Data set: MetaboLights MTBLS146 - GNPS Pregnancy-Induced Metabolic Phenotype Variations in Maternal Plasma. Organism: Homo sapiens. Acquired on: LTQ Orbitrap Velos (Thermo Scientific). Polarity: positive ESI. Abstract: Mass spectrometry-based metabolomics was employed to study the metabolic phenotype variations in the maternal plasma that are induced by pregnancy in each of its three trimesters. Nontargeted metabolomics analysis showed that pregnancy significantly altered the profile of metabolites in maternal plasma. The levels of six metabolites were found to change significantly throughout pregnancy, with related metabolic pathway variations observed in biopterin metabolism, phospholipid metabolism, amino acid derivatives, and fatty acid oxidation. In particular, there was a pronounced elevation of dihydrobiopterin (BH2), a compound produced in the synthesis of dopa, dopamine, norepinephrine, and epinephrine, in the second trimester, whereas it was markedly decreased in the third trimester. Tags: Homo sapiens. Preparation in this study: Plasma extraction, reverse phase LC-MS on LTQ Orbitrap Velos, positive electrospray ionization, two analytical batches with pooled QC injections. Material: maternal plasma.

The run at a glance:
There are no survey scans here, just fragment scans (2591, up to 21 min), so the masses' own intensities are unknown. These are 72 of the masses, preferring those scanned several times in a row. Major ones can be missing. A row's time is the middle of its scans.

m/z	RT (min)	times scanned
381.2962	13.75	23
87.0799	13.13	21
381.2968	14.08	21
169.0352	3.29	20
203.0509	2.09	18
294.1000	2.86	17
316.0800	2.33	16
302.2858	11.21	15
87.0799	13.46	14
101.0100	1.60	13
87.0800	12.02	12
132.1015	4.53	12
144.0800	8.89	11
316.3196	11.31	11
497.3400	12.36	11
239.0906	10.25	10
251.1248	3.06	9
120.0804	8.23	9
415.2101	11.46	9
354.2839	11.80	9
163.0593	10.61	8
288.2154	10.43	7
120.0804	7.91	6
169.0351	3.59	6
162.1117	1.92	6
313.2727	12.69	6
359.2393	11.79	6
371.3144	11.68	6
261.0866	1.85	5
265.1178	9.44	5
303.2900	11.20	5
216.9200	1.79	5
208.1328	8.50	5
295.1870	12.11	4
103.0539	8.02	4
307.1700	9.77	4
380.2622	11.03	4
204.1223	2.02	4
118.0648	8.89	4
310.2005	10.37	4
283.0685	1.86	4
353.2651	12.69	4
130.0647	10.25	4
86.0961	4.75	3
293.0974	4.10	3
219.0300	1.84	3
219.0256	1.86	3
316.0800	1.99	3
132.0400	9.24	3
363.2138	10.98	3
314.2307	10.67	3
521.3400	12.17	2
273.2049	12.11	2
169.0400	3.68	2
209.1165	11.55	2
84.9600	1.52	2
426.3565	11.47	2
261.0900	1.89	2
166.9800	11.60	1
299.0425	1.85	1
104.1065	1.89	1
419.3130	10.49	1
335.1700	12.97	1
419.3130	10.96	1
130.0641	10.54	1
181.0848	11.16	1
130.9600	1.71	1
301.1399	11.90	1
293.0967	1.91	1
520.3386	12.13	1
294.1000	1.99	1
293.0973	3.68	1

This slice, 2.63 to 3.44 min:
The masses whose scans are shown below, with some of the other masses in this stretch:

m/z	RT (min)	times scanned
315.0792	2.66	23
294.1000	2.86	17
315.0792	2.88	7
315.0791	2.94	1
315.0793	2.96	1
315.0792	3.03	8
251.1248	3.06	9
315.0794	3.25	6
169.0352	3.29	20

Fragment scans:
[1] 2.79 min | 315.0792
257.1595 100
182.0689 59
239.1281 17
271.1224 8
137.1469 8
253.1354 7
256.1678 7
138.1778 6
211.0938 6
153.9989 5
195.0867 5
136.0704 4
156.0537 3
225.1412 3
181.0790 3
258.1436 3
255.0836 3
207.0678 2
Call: Ion formula probably C10H16N2NaO8+. A better scan would help confirm this. Some main peaks are unassigned, so the spectrum may be mixed.

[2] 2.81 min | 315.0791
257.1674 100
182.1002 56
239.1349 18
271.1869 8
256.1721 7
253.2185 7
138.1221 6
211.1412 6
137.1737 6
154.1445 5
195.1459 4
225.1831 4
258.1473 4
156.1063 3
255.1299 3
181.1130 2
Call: Ion formula probably C10H16N2NaO8+. A better scan would help confirm this. Some main peaks are unassigned, so the spectrum may be mixed.

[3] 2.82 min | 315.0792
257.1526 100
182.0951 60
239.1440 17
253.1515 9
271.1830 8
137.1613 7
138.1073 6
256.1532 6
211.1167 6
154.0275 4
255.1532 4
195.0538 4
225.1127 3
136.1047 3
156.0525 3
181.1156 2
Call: Ion formula probably C10H16N2NaO8+. A better scan would help confirm this. Some main peaks are unassigned, so the spectrum may be mixed.

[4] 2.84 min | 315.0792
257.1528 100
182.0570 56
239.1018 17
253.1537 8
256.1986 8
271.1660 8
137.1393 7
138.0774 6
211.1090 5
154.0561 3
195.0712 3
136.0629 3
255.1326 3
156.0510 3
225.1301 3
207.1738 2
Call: Ion formula probably C10H16N2NaO8+. A better scan would help confirm this. Some main peaks are unassigned, so the spectrum may be mixed.

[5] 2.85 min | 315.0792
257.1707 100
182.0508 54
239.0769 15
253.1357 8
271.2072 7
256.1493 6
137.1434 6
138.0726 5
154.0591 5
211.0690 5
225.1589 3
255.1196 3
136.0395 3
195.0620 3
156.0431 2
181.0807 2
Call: Ion formula C10H16N2NaO8+; adduct and structure open. A better scan would help confirm this. Some main peaks are unassigned, so the spectrum may be mixed.

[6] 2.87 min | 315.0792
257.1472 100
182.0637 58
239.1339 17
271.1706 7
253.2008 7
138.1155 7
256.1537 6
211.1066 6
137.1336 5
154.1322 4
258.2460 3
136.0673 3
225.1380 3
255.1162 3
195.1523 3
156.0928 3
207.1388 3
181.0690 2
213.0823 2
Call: Ion formula probably C10H16N2NaO8+. A better scan would help confirm this. Some main peaks are unassigned, so the spectrum may be mixed.

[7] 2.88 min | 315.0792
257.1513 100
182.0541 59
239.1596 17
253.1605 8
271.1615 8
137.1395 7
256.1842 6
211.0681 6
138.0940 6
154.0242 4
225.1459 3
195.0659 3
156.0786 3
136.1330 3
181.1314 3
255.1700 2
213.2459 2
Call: Ion formula probably C10H16N2NaO8+. A better scan would help confirm this. Some main peaks are unassigned, so the spectrum may be mixed.

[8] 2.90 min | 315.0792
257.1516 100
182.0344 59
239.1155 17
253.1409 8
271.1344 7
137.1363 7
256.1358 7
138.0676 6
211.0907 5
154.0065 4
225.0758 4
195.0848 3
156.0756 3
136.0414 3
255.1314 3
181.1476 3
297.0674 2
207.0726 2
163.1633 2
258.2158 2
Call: Ion formula probably C10H16N2NaO8+. A better scan would help confirm this. Some main peaks are unassigned, so the spectrum may be mixed.

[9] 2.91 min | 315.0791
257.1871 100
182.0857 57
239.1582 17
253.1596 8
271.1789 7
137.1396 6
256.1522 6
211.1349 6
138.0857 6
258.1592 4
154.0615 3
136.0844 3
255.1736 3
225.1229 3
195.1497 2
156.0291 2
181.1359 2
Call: Ion formula probably C10H16N2NaO8+. A better scan would help confirm this. Some main peaks are unassigned, so the spectrum may be mixed.

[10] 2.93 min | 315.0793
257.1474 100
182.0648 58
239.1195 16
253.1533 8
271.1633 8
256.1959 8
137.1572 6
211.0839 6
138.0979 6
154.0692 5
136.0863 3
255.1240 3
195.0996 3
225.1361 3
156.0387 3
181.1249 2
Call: Ion formula probably C10H16N2NaO8+. A better scan would help confirm this. Some main peaks are unassigned, so the spectrum may be mixed.

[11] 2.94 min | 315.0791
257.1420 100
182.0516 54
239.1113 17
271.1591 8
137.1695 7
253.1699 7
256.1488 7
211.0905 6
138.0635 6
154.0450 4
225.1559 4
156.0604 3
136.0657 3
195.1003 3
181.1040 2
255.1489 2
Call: Ion formula C10H16N2NaO8+; adduct and structure open. A better scan would help confirm this. Some main peaks are unassigned, so the spectrum may be mixed.

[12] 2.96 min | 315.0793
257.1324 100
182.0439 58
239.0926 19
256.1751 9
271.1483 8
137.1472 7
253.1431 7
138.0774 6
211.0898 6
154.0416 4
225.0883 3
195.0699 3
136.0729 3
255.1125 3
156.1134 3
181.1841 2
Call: Ion formula probably C10H16N2NaO8+. A better scan would help confirm this. Some main peaks are unassigned, so the spectrum may be mixed.

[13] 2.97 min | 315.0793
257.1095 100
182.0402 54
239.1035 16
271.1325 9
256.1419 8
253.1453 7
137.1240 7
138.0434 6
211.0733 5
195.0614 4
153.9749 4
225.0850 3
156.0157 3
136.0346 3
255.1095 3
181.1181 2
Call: Ion formula probably C10H16N2NaO8+. A better scan would help confirm this. Some main peaks are unassigned, so the spectrum may be mixed.

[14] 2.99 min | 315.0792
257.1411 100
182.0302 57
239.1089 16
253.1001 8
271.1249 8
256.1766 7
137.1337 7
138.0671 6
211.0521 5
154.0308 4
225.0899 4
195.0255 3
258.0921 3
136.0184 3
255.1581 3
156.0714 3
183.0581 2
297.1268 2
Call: Ion formula probably C10H16N2NaO8+. A better scan would help confirm this. Some main peaks are unassigned, so the spectrum may be mixed.

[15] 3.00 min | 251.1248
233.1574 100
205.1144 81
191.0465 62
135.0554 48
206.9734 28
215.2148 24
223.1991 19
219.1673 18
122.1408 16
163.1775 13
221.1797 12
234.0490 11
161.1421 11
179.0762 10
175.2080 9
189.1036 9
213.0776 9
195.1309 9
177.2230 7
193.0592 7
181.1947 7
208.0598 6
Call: Ion formula C12H20NaO4+; adduct and structure open. Another ion of the same compound would help confirm this. Some main peaks are unassigned, so the spectrum may be mixed.

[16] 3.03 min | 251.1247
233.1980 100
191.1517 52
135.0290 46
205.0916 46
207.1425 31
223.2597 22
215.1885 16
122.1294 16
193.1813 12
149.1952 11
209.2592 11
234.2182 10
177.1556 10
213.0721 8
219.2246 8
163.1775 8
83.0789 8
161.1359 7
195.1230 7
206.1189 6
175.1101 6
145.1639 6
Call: Ion formula probably C12H20NaO4+. Another ion of the same compound would help confirm this. Some main peaks are unassigned, so the spectrum may be mixed.

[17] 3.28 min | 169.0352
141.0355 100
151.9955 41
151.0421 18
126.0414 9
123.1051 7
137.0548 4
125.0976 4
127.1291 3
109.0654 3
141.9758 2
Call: Ion formula C5H5N4O3+; adduct and structure open. A better scan would help confirm this. Some main peaks are unassigned, so the spectrum may be mixed.

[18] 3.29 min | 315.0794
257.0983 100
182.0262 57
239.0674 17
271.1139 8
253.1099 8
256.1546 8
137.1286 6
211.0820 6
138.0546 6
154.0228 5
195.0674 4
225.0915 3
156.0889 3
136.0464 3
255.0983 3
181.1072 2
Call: Ion formula probably C10H16N2NaO8+. A better scan would help confirm this. Some main peaks are unassigned, so the spectrum may be mixed.

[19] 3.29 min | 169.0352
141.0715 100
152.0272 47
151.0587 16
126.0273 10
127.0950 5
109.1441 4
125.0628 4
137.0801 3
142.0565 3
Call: Ion formula C5H5N4O3+; adduct and structure open. A better scan would help confirm this. Some main peaks are unassigned, so the spectrum may be mixed.

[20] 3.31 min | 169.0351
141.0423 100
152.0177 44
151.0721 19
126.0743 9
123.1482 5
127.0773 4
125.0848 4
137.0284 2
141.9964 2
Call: Ion formula probably C5H5N4O3+. A better scan would help confirm this.

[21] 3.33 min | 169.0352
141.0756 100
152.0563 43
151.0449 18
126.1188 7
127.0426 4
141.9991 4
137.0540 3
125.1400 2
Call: Ion formula C5H5N4O3+; adduct and structure open. A better scan would help confirm this. Some main peaks are unassigned, so the spectrum may be mixed.

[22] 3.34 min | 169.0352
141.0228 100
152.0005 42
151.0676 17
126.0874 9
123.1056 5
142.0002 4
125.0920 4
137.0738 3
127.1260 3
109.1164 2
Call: Ion formula probably C5H5N4O3+. A better scan would help confirm this. Some main peaks are unassigned, so the spectrum may be mixed.

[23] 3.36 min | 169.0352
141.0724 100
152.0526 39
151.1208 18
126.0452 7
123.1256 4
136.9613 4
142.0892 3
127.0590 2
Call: Ion formula probably C5H5N4O3+. A better scan would help confirm this. Some main peaks are unassigned, so the spectrum may be mixed.

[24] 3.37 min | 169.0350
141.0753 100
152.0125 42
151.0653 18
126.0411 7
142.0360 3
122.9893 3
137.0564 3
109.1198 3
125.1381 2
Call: Ion formula C5H5N4O3+; adduct and structure open. A better scan would help confirm this. Some main peaks are unassigned, so the spectrum may be mixed.

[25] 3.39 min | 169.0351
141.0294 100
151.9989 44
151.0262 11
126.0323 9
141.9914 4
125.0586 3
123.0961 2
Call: Ion formula probably C5H5N4O3+. A better scan would help confirm this.

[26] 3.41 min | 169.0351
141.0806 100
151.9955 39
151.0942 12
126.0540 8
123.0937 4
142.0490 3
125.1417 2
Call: Ion formula C5H5N4O3+; adduct and structure open. A better scan would help confirm this. Some main peaks are unassigned, so the spectrum may be mixed.

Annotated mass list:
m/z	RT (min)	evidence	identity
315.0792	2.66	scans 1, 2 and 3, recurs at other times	tentatively C10H16N2NaO8+ (the spectrum may be mixed) (perhaps background, or a peak's tail)
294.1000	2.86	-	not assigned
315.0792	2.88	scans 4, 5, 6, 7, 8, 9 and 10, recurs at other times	tentatively C10H16N2NaO8+ (the spectrum may be mixed) (perhaps background, or a peak's tail)
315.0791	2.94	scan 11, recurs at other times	probably C10H16N2NaO8+ (the spectrum may be mixed) (perhaps background, or a peak's tail)
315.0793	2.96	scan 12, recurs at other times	tentatively C10H16N2NaO8+ (the spectrum may be mixed) (perhaps background, or a peak's tail)
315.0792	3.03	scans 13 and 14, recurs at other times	tentatively C10H16N2NaO8+ (the spectrum may be mixed) (perhaps background, or a peak's tail)
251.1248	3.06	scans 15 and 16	probably C12H20NaO4+ (the spectrum may be mixed)
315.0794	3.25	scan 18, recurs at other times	tentatively C10H16N2NaO8+ (the spectrum may be mixed) (perhaps background, or a peak's tail)
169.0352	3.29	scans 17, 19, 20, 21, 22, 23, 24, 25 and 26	probably C5H5N4O3+ (the spectrum may be mixed)